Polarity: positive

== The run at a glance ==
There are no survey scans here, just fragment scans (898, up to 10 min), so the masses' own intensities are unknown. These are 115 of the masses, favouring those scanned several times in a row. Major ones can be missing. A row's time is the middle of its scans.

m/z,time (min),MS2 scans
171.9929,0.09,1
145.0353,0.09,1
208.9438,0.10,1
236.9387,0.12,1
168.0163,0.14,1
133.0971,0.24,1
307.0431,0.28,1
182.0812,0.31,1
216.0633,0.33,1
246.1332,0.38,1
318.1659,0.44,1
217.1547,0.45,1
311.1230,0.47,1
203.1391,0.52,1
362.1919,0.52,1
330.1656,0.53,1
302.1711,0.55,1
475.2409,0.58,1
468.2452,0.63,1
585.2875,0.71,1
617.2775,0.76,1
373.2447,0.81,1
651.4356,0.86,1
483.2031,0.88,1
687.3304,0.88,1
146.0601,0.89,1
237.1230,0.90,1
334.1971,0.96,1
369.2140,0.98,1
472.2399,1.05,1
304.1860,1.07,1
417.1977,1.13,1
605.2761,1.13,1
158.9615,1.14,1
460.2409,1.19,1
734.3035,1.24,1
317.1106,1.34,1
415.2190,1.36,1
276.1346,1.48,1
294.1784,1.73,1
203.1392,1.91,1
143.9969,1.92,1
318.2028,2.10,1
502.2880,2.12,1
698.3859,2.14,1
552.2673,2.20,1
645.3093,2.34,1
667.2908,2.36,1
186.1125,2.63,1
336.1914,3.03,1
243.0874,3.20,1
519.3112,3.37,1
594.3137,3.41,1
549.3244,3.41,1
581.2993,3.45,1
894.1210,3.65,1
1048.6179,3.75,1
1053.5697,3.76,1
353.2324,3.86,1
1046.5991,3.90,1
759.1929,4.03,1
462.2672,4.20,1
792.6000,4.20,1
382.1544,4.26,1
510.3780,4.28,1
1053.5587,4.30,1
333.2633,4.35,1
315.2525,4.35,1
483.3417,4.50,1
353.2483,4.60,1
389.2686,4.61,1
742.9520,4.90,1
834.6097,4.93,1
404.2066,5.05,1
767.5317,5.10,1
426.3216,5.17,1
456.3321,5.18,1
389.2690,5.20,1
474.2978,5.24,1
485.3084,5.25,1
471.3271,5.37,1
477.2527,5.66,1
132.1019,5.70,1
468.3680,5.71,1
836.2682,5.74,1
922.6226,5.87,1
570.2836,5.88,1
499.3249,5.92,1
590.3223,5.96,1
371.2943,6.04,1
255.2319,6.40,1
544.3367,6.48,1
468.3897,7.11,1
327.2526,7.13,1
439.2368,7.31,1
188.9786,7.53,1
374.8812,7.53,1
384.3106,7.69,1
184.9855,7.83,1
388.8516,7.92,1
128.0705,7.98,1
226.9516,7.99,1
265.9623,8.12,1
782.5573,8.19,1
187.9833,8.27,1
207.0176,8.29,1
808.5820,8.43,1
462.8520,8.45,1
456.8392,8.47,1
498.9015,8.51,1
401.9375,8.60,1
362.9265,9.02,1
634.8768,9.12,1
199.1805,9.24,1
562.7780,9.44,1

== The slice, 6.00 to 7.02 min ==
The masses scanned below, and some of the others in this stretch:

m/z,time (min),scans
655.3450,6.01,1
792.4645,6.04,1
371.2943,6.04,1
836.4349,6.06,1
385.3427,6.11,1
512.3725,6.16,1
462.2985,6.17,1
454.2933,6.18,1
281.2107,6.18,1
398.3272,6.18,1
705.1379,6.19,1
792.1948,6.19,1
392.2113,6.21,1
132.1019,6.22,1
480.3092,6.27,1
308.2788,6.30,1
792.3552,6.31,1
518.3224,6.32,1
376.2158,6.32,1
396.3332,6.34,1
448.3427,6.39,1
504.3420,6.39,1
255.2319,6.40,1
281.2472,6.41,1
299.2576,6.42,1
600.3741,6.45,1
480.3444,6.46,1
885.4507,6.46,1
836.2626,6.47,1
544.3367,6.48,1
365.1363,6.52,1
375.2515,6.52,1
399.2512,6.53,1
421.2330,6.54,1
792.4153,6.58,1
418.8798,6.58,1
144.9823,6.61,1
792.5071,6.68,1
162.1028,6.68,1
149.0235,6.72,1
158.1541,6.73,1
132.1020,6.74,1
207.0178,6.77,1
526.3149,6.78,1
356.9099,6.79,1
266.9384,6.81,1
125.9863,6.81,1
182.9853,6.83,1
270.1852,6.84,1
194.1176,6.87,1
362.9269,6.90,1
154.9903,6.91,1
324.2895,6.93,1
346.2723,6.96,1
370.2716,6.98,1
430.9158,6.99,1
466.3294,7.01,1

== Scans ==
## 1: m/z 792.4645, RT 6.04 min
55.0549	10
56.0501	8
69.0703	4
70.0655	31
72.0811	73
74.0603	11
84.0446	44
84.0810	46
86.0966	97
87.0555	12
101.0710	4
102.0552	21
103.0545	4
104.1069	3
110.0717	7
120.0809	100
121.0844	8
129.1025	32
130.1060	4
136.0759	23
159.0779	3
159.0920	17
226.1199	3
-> Tentative composition C37H62N9O10+. (p = 0.58).
Peaks: 159.0920 C10H11N2+; 136.0759 C8H10NO+; 129.1025 C6H13N2O+; 120.0809 C8H10N+; 110.0717 C5H8N3+; 102.0552 C4H8NO2+; 87.0555 C3H7N2O+; 86.0966 C5H12N+; 84.0810 C5H10N+; 84.0446 C4H6NO+; 74.0603 C3H8NO+; 72.0811 C4H10N+; 70.0655 C4H8N+; 69.0703 C5H9+; 56.0501 C3H6N+; 55.0549 C4H7+

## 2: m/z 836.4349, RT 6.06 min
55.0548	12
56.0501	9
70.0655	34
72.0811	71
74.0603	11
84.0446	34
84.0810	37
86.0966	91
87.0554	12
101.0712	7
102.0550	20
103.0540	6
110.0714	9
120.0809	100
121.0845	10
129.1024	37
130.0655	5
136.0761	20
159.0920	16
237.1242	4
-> Low-mass fragments fit 159.0920 C10H11N2+, 136.0761 C8H10NO+, 130.0655 C9H8N+, 129.1024 C6H13N2O+, 120.0809 C8H10N+, 110.0714 C5H8N3+, 103.0540 C8H7+, 102.0550 C4H8NO2+, 101.0712 C4H9N2O+, 87.0554 C3H7N2O+, 86.0966 C5H12N+, 84.0810 C5H10N+, 84.0446 C4H6NO+, 74.0603 C3H8NO+, 72.0811 C4H10N+, 70.0655 C4H8N+, 56.0501 C3H6N+, 55.0548 C4H7+. Commonly read as 159.0920 (tryptophan immonium), 136.0761 (tyrosine immonium), 120.0809 (phenylalanine immonium), though other structures fit. Formula: undetermined. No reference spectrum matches.

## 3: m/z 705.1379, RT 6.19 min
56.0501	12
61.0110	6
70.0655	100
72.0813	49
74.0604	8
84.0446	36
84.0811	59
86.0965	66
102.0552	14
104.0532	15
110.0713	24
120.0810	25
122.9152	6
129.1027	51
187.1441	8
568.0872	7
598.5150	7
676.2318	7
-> Low-mass fragments fit 129.1027 C6H13N2O+, 120.0810 C8H10N+, 110.0713 C5H8N3+, 102.0552 C4H8NO2+, 86.0965 C5H12N+, 84.0811 C5H10N+, 84.0446 C4H6NO+, 74.0604 C3H8NO+, 72.0813 C4H10N+, 70.0655 C4H8N+, 56.0501 C3H6N+. Commonly read as 120.0810 (phenylalanine immonium), 110.0713 (histidine immonium), 86.0965 (leucine or isoleucine immonium), though other structures fit. Formula: undetermined. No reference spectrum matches.

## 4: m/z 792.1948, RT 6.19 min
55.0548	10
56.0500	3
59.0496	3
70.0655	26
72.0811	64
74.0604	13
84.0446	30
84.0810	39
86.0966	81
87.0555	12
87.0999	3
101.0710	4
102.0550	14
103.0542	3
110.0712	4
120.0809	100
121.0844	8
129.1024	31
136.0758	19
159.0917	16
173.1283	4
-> Low-mass fragments fit 159.0917 C10H11N2+, 136.0758 C8H10NO+, 129.1024 C6H13N2O+, 120.0809 C8H10N+, 102.0550 C4H8NO2+, 87.0555 C3H7N2O+, 86.0966 C5H12N+, 84.0810 C5H10N+, 84.0446 C4H6NO+, 74.0604 C3H8NO+, 72.0811 C4H10N+, 70.0655 C4H8N+, 55.0548 C4H7+. Commonly read as 159.0917 (tryptophan immonium), 136.0758 (tyrosine immonium), 120.0809 (phenylalanine immonium), though other structures fit. Formula: undetermined. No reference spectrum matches.

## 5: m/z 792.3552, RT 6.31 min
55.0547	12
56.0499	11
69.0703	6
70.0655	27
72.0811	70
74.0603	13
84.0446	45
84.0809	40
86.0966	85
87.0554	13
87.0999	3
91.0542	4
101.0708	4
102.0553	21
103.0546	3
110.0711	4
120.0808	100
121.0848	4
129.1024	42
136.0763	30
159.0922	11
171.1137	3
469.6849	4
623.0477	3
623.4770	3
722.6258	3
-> Low-mass fragments fit 159.0922 C10H11N2+, 136.0763 C8H10NO+, 129.1024 C6H13N2O+, 120.0808 C8H10N+, 102.0553 C4H8NO2+, 87.0554 C3H7N2O+, 86.0966 C5H12N+, 84.0809 C5H10N+, 84.0446 C4H6NO+, 74.0603 C3H8NO+, 72.0811 C4H10N+, 70.0655 C4H8N+, 69.0703 C5H9+, 56.0499 C3H6N+, 55.0547 C4H7+. Commonly read as 136.0763 (tyrosine immonium), 120.0808 (phenylalanine immonium), 86.0966 (leucine or isoleucine immonium), though other structures fit. Formula: undetermined. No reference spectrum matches.

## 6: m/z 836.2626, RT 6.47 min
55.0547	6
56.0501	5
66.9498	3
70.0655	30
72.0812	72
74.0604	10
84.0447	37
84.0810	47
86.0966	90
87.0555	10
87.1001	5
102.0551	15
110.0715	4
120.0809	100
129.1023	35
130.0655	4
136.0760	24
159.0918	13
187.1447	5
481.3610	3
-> Low-mass fragments fit 159.0918 C10H11N2+, 136.0760 C8H10NO+, 129.1023 C6H13N2O+, 120.0809 C8H10N+, 102.0551 C4H8NO2+, 87.0555 C3H7N2O+, 86.0966 C5H12N+, 84.0810 C5H10N+, 84.0447 C4H6NO+, 74.0604 C3H8NO+, 72.0812 C4H10N+, 70.0655 C4H8N+, 56.0501 C3H6N+, 55.0547 C4H7+. Commonly read as 136.0760 (tyrosine immonium), 120.0809 (phenylalanine immonium), 86.0966 (leucine or isoleucine immonium), though other structures fit. Formula: undetermined. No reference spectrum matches.

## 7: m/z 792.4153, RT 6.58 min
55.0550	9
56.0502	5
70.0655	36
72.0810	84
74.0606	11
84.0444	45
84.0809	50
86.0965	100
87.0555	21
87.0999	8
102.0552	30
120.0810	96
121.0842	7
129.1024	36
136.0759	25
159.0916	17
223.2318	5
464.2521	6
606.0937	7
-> Low-mass fragments fit 159.0916 C10H11N2+, 136.0759 C8H10NO+, 129.1024 C6H13N2O+, 120.0810 C8H10N+, 102.0552 C4H8NO2+, 87.0555 C3H7N2O+, 86.0965 C5H12N+, 84.0809 C5H10N+, 84.0444 C4H6NO+, 74.0606 C3H8NO+, 72.0810 C4H10N+, 70.0655 C4H8N+, 56.0502 C3H6N+, 55.0550 C4H7+. Commonly read as 159.0916 (tryptophan immonium), 136.0759 (tyrosine immonium), 120.0810 (phenylalanine immonium), though other structures fit. Formula: undetermined. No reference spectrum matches.

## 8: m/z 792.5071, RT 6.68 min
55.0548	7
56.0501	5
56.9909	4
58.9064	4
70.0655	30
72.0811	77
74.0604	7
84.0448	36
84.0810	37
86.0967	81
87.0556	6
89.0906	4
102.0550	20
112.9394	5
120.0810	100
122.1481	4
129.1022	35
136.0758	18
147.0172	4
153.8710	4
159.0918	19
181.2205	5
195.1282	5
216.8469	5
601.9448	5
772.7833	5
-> Low-mass fragments fit 159.0918 C10H11N2+, 136.0758 C8H10NO+, 120.0810 C8H10N+, 102.0550 C4H8NO2+, 87.0556 C3H7N2O+, 86.0967 C5H12N+, 84.0810 C5H10N+, 84.0448 C4H6NO+, 74.0604 C3H8NO+, 72.0811 C4H10N+, 70.0655 C4H8N+, 55.0548 C4H7+. Commonly read as 159.0918 (tryptophan immonium), 136.0758 (tyrosine immonium), 120.0810 (phenylalanine immonium), though other structures fit. Formula: undetermined. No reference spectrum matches.

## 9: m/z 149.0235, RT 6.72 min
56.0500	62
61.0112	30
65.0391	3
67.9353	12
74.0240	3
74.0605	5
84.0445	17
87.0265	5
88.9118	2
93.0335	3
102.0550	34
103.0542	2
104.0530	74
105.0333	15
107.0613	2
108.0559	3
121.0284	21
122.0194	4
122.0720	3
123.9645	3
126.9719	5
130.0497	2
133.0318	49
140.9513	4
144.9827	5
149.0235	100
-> Tentative composition C8H5O3+. Much of the strong signal is not assigned to this ion.

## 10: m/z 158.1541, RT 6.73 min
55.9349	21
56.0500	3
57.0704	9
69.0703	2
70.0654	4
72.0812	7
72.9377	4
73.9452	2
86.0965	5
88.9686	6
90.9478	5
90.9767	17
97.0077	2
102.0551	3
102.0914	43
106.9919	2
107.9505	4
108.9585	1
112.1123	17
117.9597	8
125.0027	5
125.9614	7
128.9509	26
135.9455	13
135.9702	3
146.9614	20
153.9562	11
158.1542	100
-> Ion C9H20NO+, likely [M+H]+ of C9H19NO; structure open.

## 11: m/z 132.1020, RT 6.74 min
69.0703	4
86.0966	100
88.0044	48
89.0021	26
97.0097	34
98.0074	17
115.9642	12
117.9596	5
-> Ion C6H14NO2+, likely [M+H]+ of C6H13NO2; structure open. Much of the strong signal is not assigned to this ion.

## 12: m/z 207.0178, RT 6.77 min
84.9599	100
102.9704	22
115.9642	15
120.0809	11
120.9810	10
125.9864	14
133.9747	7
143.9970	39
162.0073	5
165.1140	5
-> Reads as inorganic or metal-containing ion. (p = 0.80)

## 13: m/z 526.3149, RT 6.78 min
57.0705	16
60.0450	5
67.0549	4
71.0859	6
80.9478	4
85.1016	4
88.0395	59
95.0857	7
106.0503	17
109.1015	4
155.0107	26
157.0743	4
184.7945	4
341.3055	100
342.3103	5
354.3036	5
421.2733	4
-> A weak lead: LPS 18:0, C24H48NO9P, [M+H]+. (p = 0.67).
Peaks: 421.2733 C21H42O6P+ (loss of C3H7NO3); 341.3055 C21H41O3+ (loss of C3H8NO6P); 155.0107 C3H8O5P+; 106.0503 C3H8NO3+; 95.0857 C7H11+; 88.0395 C3H6NO2+; 71.0859 C5H11+; 67.0549 C5H7+; 60.0450 C2H6NO+; 57.0705 C4H9+

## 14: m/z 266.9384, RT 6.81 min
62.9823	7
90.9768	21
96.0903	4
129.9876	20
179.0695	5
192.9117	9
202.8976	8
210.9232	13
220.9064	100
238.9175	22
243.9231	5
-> Reads as inorganic or metal-containing ion. (p = 0.80)

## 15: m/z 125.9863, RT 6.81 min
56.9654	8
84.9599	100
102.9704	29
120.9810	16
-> Likely calcium adduct ion: CaC3H4NO2+. (p = 0.65)

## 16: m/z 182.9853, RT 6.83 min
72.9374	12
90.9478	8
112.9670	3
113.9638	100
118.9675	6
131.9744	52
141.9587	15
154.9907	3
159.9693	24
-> Reads as inorganic or metal-containing ion. (p = 0.80)

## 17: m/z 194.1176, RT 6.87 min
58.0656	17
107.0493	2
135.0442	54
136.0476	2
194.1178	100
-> Tentatively (4-carboxyphenyl)methyl-trimethylazanium, C[N+](C)(C)Cc1ccc(C(=O)O)cc1 (C11H16NO2, [M]+). (p = 0.58).
Chance of each structure for C11H16NO2 [M]+: (4-carboxyphenyl)methyl-trimethylazanium, C[N+](C)(C)Cc1ccc(C(=O)O)cc1: 0.58; (3-carboxyphenyl)methyl-trimethylazanium, C[N+](C)(C)Cc1cccc(C(=O)O)c1: 0.06; other: 0.36
Peaks: 194.1178 C11H16NO2+ (precursor); 135.0442 C8H7O2+ (loss of C3H9N); 107.0493 C7H7O+ (loss of C4H9NO); 58.0656 C3H8N+ (loss of C8H8O2)

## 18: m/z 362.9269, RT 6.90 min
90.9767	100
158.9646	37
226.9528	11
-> Reads as salt cluster ion. (p = 0.94)

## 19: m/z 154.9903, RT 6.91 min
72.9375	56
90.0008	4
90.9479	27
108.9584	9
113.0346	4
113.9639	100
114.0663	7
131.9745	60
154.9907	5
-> Reads as inorganic or metal-containing ion. (p = 0.80)

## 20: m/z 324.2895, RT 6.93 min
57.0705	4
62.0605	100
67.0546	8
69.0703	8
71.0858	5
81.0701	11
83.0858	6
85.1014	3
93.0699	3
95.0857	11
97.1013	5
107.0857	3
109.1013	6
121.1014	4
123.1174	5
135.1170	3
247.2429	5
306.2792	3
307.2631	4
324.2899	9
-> [M+H]+ of NAE 18:2, C20H37NO2. (p = 0.97).
Peaks: 324.2899 C20H38NO2+ (precursor); 247.2429 C18H31+ (loss of C2H7NO2); 123.1174 C9H15+; 121.1014 C9H13+; 109.1013 C8H13+; 97.1013 C7H13+; 95.0857 C7H11+; 83.0858 C6H11+; 81.0701 C6H9+; 71.0858 C5H11+; 69.0703 C5H9+; 67.0546 C5H7+; 62.0605 C2H8NO+

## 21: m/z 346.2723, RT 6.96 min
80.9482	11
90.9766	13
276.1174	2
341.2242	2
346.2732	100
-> Appears at about the same time as scan 20, and the two masses fit one molecule, C20H37NO2, as [M+H]+ there and [M+Na]+ here. That would make the ion C20H37NNaO2+.

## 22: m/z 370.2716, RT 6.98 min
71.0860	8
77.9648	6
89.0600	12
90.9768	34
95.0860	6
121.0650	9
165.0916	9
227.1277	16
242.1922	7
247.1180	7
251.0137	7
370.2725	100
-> Composition C22H37NNaO2+; not identified further. Another ion of the same compound would help confirm this.

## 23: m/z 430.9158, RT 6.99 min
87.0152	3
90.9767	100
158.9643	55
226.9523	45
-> Reads as salt cluster ion. (p = 0.84)

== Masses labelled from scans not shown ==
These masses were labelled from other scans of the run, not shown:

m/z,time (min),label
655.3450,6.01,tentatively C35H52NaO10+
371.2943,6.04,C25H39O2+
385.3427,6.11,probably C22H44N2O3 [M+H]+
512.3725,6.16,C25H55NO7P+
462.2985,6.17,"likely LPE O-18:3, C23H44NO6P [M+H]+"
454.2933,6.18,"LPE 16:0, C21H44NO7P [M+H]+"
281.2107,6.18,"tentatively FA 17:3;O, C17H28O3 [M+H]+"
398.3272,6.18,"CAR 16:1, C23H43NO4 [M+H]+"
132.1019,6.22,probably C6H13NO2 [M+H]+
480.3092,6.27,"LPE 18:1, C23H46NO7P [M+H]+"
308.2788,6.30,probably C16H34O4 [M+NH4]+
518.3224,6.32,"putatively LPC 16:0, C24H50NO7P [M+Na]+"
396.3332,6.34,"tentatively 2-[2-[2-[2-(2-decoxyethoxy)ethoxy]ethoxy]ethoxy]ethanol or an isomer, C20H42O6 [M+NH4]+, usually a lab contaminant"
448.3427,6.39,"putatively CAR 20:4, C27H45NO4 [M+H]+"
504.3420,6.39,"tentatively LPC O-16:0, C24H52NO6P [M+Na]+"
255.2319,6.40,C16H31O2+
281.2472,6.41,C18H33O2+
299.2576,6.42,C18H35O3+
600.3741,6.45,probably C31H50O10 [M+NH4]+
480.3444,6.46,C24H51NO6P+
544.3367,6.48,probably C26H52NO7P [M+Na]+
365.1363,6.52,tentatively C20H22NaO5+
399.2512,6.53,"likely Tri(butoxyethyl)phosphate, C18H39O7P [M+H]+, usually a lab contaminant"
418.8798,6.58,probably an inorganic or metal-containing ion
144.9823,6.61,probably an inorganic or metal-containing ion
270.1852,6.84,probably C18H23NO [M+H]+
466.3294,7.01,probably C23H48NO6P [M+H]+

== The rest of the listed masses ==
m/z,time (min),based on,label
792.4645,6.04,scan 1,tentatively C37H62N9O10+
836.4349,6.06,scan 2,no label
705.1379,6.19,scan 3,no label
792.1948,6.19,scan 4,no label
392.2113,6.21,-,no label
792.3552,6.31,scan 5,no label
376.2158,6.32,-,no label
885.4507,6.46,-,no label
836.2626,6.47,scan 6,no label
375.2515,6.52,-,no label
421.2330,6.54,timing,"probably [M+Na]+ of the molecule that gives 399.2512 (likely Tri(butoxyethyl)phosphate), usually a lab contaminant"
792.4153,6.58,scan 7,no label
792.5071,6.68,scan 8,no label
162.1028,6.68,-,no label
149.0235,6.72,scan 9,tentatively C8H5O3+ (the spectrum may be mixed)
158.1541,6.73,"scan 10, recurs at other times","probably C9H19NO [M+H]+ (perhaps background, or a peak's tail)"
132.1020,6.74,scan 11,probably C6H13NO2 [M+H]+ (the spectrum may be mixed)
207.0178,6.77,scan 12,probably an inorganic or metal-containing ion
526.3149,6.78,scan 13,"tentatively LPS 18:0, C24H48NO9P [M+H]+"
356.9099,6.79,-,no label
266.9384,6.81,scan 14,probably an inorganic or metal-containing ion
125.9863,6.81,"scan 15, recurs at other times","probably a calcium adduct ion (perhaps background, or a peak's tail)"
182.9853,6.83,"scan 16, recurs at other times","probably an inorganic or metal-containing ion (perhaps background, or a peak's tail)"
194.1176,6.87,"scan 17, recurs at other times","tentatively (4-carboxyphenyl)methyl-trimethylazanium, C11H16NO2 [M]+, usually a lab contaminant (perhaps background, or a peak's tail)"
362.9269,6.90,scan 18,probably a salt cluster ion
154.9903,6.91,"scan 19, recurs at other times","probably an inorganic or metal-containing ion (perhaps background, or a peak's tail)"
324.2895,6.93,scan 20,"NAE 18:2, C20H37NO2 [M+H]+"
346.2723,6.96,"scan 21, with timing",probably [M+Na]+ of the molecule that gives 324.2895 (NAE 18:2)
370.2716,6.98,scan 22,probably C22H37NNaO2+
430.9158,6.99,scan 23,probably a salt cluster ion

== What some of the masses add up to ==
- At 6.53 min, 2 masses probably come from one molecule, likely Tri(butoxyethyl)phosphate (C18H39O7P), usually a lab contaminant: 399.2512 [M+H]+ and 421.2330 [M+Na]+.
- At 6.93 min, 2 masses probably come from one molecule, NAE 18:2 (C20H37NO2): 324.2895 [M+H]+ and 346.2723 [M+Na]+.